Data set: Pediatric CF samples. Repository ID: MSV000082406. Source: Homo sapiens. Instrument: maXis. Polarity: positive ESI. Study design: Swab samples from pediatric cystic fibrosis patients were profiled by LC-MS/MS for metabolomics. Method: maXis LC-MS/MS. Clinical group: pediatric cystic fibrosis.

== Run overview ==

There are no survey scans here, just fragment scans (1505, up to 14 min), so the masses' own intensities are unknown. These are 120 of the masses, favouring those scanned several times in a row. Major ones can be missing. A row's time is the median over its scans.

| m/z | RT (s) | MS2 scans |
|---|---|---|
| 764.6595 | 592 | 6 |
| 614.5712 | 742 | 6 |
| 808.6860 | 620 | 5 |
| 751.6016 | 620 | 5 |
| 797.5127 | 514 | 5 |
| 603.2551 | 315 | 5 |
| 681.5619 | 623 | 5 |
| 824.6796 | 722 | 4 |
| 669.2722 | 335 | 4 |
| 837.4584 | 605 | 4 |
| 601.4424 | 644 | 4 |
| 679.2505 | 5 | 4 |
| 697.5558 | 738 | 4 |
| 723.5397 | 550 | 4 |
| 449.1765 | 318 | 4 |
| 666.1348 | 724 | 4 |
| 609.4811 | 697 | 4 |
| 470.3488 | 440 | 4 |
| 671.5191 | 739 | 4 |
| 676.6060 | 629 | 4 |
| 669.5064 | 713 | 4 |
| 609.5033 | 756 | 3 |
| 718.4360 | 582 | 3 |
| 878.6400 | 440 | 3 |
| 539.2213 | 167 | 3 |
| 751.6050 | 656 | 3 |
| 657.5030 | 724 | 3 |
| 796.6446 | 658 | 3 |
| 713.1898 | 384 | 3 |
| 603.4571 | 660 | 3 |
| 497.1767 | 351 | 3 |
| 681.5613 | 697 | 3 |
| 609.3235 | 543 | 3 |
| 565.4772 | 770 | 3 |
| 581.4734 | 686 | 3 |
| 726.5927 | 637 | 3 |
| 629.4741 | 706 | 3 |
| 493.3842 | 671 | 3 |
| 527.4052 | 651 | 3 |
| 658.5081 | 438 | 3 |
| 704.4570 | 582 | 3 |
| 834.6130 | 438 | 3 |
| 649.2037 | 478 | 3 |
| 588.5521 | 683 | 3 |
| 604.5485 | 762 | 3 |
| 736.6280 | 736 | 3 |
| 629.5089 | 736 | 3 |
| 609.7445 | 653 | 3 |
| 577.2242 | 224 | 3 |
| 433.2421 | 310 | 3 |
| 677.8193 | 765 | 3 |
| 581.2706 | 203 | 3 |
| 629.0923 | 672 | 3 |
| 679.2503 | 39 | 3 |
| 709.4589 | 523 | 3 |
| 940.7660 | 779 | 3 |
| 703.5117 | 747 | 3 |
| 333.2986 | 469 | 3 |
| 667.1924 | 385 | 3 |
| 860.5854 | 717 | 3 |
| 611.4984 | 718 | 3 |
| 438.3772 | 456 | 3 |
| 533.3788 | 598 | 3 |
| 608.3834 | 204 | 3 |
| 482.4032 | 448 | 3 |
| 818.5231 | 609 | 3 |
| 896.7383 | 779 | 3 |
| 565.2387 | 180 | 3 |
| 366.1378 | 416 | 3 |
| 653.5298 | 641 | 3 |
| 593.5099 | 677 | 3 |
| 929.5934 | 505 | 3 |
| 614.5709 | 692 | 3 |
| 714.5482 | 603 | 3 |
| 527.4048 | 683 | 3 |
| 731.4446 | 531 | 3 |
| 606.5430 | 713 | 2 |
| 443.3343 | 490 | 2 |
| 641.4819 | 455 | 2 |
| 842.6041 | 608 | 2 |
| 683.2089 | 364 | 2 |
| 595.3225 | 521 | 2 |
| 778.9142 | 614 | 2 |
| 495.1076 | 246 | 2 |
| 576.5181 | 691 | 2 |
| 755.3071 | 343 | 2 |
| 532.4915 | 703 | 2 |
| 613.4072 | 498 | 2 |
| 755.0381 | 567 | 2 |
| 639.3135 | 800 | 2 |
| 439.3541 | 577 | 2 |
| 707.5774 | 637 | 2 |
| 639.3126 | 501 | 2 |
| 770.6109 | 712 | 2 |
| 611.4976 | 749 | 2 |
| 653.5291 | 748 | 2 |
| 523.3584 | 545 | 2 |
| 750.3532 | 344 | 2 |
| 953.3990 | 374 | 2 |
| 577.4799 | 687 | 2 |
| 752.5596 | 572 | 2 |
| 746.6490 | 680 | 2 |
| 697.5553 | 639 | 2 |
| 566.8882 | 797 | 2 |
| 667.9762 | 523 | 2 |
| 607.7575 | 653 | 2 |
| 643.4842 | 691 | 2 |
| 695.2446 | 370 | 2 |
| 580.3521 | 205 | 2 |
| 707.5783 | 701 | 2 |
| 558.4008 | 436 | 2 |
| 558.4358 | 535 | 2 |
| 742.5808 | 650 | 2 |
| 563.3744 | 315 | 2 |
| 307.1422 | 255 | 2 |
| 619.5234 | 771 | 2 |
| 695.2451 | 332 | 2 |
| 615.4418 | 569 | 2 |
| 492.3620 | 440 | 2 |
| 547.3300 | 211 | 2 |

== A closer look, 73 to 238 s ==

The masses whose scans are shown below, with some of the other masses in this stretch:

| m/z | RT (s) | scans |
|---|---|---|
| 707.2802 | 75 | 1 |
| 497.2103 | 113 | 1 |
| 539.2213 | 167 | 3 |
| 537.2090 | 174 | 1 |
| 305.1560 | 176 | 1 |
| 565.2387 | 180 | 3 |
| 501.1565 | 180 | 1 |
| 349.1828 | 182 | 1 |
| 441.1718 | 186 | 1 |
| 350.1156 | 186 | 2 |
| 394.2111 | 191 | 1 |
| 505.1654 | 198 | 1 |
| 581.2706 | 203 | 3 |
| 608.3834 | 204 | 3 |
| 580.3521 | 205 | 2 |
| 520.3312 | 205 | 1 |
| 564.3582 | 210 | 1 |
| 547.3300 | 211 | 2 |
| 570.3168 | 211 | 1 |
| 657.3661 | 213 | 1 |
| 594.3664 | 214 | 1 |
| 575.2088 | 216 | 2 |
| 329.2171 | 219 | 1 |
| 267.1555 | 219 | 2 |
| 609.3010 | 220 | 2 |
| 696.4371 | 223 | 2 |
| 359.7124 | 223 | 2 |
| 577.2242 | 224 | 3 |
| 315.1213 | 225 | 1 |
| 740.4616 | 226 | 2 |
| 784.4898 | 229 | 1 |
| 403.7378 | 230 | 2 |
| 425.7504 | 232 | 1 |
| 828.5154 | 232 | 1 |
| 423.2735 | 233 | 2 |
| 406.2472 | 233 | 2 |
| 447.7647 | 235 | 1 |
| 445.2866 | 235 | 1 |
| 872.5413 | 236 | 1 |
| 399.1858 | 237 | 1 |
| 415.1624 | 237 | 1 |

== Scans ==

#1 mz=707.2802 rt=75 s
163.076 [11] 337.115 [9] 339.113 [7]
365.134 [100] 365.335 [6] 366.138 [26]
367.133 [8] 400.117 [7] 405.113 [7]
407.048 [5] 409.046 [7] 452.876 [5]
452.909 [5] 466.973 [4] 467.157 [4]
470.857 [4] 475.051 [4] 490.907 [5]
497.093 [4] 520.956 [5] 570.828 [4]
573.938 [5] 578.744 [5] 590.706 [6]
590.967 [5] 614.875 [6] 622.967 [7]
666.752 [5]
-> Ion formula probably C40H44NaO10+.
Peaks: 405.113 C18H22NaO9+; 367.133 C25H19O3+; 365.134 C20H22NaO5+

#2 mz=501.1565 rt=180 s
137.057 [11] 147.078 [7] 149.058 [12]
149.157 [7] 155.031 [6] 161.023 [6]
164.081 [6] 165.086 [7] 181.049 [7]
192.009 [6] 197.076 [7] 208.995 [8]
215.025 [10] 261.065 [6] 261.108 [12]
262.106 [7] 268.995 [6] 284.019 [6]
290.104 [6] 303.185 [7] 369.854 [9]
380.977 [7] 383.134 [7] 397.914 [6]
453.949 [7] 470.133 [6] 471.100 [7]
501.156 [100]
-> Ion formula C20H30NaO13+; adduct and structure open. Another ion of the same compound would help confirm this.

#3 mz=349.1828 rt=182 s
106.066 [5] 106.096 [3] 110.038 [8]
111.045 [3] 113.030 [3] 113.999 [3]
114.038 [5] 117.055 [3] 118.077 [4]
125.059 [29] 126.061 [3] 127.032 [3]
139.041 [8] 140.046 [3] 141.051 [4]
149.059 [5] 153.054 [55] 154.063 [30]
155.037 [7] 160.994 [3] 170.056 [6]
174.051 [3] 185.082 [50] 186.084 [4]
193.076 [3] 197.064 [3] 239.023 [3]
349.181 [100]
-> [M+Na]+ of C14H30O8; a weak lead is heptaethylene glycol, OCCOCCOCCOCCOCCOCCOCCO or something close to it. Another ion of the same compound would help confirm this.
Peaks: 349.181 precursor; 170.056 C8H10O4+•; 154.063 C8H10O3+•; 153.054 C8H9O3+; 149.059 C9H9O2+; 125.059 C7H9O2+; 117.055 C5H9O3+

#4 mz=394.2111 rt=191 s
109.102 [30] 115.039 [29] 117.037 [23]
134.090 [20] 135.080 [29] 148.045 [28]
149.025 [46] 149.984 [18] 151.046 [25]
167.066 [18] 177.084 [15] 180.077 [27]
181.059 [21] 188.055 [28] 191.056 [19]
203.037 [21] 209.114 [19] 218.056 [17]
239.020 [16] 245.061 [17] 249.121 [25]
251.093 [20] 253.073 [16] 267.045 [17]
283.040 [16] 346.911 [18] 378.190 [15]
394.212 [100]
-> Ion formula probably C23H28N3O3+. This scan alone may not settle the call.

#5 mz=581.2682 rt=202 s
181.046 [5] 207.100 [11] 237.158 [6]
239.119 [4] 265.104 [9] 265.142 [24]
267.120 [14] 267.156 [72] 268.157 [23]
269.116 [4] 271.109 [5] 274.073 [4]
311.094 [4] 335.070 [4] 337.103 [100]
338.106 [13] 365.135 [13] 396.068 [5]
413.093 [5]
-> Ion formula probably C31H42NaO9+. This scan alone may not settle the call.
Peaks: 365.135 C20H22NaO5+; 337.103 C18H18NaO5+; 271.109 C18H16NaO+; 269.116 C17H17O3+; 267.156 C13H24NaO4+; 267.120 C12H20NaO5+; 265.142 C15H21O4+; 265.104 C12H18NaO5+; 207.100 C12H15O3+; 181.046 C7H10NaO4+

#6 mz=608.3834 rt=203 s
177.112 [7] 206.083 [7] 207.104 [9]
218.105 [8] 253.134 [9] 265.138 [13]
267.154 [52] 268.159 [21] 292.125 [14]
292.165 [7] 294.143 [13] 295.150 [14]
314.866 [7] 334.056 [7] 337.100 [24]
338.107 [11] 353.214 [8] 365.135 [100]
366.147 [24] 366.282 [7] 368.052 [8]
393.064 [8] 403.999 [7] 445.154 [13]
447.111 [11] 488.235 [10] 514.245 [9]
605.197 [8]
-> Ion formula probably C26H58NO14+. This scan alone may not settle the call. Much of the strong signal is not assigned to this ion.

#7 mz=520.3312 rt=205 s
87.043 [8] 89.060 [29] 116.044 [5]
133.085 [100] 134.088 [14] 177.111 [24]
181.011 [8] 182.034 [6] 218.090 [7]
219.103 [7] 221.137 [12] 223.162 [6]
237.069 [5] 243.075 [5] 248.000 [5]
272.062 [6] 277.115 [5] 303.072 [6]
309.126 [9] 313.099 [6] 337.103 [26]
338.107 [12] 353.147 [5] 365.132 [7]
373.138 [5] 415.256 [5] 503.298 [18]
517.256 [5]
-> [M+NH4]+ of C22H46O12, probably undecaethylene glycol, OCCOCCOCCOCCOCCOCCOCCOCCOCCOCCOCCO.
Candidates for C22H46O12 [M+NH4]+, with the chance of each: 83% undecaethylene glycol, OCCOCCOCCOCCOCCOCCOCCOCCOCCOCCOCCO; 10% CCOC(O)COCCOCCOCCOCCOCCOCCOCCOCCOCCO; 7% none of these
Peaks: 221.137 C10H21O5+ from *CCOCCOCCOCCOCCO; 177.111 C8H17O4+ from *CCOCCOCCOCCO; 133.085 C6H13O3+ from *CCOCCOCCO; 89.060 C4H9O2+ from *CCOCCO

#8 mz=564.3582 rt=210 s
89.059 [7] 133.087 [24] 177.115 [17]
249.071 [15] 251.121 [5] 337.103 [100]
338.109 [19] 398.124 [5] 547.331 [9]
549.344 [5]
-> Ion formula probably C24H54NO13+. This scan alone may not settle the call. Much of the strong signal is not assigned to this ion.

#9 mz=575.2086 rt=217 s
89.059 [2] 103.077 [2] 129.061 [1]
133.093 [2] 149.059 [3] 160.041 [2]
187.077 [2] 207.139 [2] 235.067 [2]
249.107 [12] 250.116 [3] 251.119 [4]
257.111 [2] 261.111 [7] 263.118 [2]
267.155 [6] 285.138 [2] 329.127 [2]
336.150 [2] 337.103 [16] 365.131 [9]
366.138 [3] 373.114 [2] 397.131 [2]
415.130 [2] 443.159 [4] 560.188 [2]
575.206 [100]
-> Ion formula probably C27H36NaO12+. This scan alone may not settle the call.

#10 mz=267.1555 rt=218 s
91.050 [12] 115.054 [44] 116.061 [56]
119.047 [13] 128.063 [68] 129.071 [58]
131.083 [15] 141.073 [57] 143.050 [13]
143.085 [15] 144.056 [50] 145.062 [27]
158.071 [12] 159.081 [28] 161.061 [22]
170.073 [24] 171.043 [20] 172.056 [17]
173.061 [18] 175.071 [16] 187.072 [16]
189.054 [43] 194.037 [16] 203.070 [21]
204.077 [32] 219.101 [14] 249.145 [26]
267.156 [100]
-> Ion formula probably C13H24NaO4+. This scan alone may not settle the call.

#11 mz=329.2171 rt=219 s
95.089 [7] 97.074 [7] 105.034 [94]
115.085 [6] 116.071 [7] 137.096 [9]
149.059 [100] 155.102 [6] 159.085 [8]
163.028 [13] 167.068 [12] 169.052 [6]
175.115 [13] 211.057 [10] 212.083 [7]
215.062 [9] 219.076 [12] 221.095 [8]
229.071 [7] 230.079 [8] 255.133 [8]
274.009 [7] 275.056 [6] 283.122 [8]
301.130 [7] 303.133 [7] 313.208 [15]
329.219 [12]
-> C15H29N4O4+; most likely C15H28N4O4 as [M+H]+. No structure assigned. Class: Carboxylic acids and derivatives. This scan alone may not settle the call.
Candidates for C15H28N4O4 [M+H]+, with the chance of each: 10% CCCCCC(=O)CCC(=O)NC(CCCNC(=N)N)C(=O)O (in silico); 3% CC(C)CCC(=O)CCC(=O)NC(CCCNC(=N)N)C(=O)O (in silico); 87% none of these
Peaks: 329.219 precursor; 255.133 C12H19N2O4+ loss of C3H10N2; 167.068 C7H9N3O2+•; 149.059 C9H9O2+; 137.096 C9H13O+; 116.071 C5H10NO2+; 105.034 C7H5O+

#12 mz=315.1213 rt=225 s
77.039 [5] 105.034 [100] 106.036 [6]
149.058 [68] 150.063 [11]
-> Tentatively Diethylene glycol dibenzoate, O=C(OCCOCCOC(=O)c1ccccc1)c1ccccc1 (C18H18O5, [M+H]+). Class: Benzene and substituted derivatives. This scan alone may not settle the call.
Candidates for C18H18O5 [M+H]+, with the chance of each: 68% Diethylene glycol dibenzoate, O=C(OCCOCCOC(=O)c1ccccc1)c1ccccc1; 32% none of these
Peaks: 105.034 C7H5O+; 77.039 C6H5+

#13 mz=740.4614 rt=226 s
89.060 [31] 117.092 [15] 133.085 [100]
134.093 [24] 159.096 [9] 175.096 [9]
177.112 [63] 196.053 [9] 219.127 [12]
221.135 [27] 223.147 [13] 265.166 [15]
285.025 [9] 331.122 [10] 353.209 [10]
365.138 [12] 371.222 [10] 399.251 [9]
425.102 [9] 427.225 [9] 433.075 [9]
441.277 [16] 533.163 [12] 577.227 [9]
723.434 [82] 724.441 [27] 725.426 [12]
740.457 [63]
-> [M+NH4]+ of C32H66O17, probably HO-PEG16-OH, OCCOCCOCCOCCOCCOCCOCCOCCOCCOCCOCCOCCOCCOCCOCCOCCO. Class: Organooxygen compounds.
Candidates for C32H66O17 [M+NH4]+, with the chance of each: 90% HO-PEG16-OH, OCCOCCOCCOCCOCCOCCOCCOCCOCCOCCOCCOCCOCCOCCOCCOCCO; 10% none of these
Peaks: 740.457 precursor; 723.434 C32H67O17+ loss of NH3; 399.251 C25H35O4+; 365.138 C22H21O5+; 353.209 C23H29O3+; 331.122 C11H23O11+; 265.166 C15H23NO3+•; 223.147 C17H19+; 177.112 C8H17O4+ from *CCOCCOCCOCCO; 175.096 C8H15O4+; 133.085 C6H13O3+ from *CCOCCOCCO; 117.092 C6H13O2+; 89.060 C4H9O2+ from *CCOCCO

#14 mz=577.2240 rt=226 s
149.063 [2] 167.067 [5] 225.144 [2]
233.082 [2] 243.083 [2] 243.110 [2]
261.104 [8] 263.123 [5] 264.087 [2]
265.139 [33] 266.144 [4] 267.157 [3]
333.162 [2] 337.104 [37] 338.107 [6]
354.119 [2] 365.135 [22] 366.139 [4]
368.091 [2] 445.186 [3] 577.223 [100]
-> Ion formula probably C27H38NaO12+. Another ion of the same compound would help confirm this.
Peaks: 577.223 precursor; 445.186 C24H29O8+; 365.135 C20H22NaO5+; 337.104 C18H18NaO5+; 267.157 C13H24NaO4+; 265.139 C13H22NaO4+; 243.083 C9H16NaO6+; 167.067 C7H12NaO3+

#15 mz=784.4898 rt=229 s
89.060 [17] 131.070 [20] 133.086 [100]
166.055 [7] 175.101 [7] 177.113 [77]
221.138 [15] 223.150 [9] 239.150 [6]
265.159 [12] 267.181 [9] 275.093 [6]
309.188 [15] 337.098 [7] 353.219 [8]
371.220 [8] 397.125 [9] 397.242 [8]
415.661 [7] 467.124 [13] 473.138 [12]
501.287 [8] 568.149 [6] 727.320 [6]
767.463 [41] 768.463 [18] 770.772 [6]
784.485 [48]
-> Likely HO-PEG17-OH, OCCOCCOCCOCCOCCOCCOCCOCCOCCOCCOCCOCCOCCOCCOCCOCCOCCO or a close isomer (C34H70O18, [M+NH4]+).
Candidates for C34H70O18 [M+NH4]+, with the chance of each: 33% HO-PEG17-OH, OCCOCCOCCOCCOCCOCCOCCOCCOCCOCCOCCOCCOCCOCCOCCOCCOCCO; 67% none of these
Peaks: 784.485 precursor; 767.463 C34H71O18+ loss of NH3; 397.242 C18H37O9+; 371.220 C23H31O4+; 337.098 C9H21O13+; 265.159 C19H21O+; 221.138 C10H21O5+; 133.086 C6H13O3+; 131.070 C6H11O3+; 89.060 C4H9O2+

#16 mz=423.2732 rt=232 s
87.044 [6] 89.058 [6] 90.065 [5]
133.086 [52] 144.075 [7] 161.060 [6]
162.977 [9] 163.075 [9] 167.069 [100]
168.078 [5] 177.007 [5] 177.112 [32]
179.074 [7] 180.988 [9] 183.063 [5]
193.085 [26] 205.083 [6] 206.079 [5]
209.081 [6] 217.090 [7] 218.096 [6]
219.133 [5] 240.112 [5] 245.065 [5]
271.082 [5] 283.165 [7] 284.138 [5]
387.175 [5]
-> Ion formula probably C24H39O6+.
Peaks: 209.081 C11H13O4+; 193.085 C11H13O3+; 167.069 C9H11O3+; 163.075 C10H11O2+; 161.060 C10H9O2+; 87.044 C4H7O2+

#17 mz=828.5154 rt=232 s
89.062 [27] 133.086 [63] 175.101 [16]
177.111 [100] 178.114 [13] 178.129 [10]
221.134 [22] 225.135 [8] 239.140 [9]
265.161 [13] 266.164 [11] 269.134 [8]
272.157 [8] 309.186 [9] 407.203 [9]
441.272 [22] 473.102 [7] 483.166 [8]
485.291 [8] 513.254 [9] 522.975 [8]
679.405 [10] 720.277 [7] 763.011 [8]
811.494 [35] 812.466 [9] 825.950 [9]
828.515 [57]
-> Ion formula probably C36H78NO19+. This scan alone may not settle the call.
Peaks: 828.515 precursor; 441.272 C23H39NO7+•; 177.111 C8H17O4+; 133.086 C6H13O3+

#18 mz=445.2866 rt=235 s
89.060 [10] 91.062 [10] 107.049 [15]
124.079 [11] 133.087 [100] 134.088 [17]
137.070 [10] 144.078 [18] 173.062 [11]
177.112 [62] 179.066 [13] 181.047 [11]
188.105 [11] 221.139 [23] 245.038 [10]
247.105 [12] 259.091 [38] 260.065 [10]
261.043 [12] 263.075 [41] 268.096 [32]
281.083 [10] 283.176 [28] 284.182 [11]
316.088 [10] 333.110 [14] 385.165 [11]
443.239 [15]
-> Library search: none. Formula: undetermined. By mass alone: 107.049 C7H7O+, 89.060 C4H9O2+.

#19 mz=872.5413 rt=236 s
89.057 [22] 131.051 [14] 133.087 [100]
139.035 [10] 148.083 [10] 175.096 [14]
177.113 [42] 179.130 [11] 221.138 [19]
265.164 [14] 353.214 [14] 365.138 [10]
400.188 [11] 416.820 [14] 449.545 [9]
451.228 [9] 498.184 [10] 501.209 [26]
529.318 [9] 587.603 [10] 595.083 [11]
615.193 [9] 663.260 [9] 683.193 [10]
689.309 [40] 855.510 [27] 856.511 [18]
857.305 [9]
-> C38H82NO20+; most likely C38H78O20 as [M+NH4]+. No structure assigned.

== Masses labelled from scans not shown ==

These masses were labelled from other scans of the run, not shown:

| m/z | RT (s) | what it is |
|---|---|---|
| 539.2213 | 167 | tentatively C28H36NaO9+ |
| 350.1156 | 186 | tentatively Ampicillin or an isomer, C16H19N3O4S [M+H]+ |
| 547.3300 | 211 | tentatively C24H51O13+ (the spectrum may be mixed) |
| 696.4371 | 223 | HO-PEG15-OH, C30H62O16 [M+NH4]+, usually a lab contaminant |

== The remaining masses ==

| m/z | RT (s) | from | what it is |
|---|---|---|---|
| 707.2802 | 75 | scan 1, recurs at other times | tentatively C40H44NaO10+ (perhaps background, or a peak's tail) |
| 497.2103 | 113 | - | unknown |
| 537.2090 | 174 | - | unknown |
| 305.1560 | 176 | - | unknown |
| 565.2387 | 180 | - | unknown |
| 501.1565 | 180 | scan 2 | probably C20H30NaO13+ |
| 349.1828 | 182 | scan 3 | tentatively heptaethylene glycol or an isomer, C14H30O8 [M+Na]+, usually a lab contaminant |
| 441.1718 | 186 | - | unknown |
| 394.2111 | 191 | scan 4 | tentatively C23H28N3O3+ |
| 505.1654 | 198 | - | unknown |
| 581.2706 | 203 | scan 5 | tentatively C31H42NaO9+ |
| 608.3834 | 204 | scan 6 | tentatively C26H58NO14+ (the spectrum may be mixed) |
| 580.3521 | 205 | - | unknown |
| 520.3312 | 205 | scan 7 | likely undecaethylene glycol, C22H46O12 [M+NH4]+, usually a lab contaminant |
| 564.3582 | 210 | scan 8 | tentatively C24H54NO13+ (the spectrum may be mixed) |
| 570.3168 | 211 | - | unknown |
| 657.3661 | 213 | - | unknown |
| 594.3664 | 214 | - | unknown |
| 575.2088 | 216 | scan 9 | tentatively C27H36NaO12+ |
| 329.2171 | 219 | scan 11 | probably C15H28N4O4 [M+H]+ |
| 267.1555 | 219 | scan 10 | tentatively C13H24NaO4+ |
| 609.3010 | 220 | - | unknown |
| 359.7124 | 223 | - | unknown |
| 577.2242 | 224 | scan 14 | tentatively C27H38NaO12+ |
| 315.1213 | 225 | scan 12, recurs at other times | tentatively Diethylene glycol dibenzoate, C18H18O5 [M+H]+, usually a lab contaminant (perhaps background, or a peak's tail) |
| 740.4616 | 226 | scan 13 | likely HO-PEG16-OH, C32H66O17 [M+NH4]+, usually a lab contaminant |
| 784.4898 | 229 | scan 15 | likely HO-PEG17-OH or an isomer, C34H70O18 [M+NH4]+, usually a lab contaminant |
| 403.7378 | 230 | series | probably an ethoxylated polymer, in a series 44.026 Da apart in neutral mass |
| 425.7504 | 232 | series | probably an ethoxylated polymer, in a series 44.026 Da apart in neutral mass |
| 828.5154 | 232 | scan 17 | tentatively C36H78NO19+, in a PEG-type series, so probably a contaminant |
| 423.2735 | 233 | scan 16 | tentatively C24H39O6+ |
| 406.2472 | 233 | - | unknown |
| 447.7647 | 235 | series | probably an ethoxylated polymer, in a series 44.026 Da apart in neutral mass |
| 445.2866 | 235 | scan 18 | unknown |
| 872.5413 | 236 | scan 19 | probably C38H78O20 [M+NH4]+, in a PEG-type series, so probably a contaminant |
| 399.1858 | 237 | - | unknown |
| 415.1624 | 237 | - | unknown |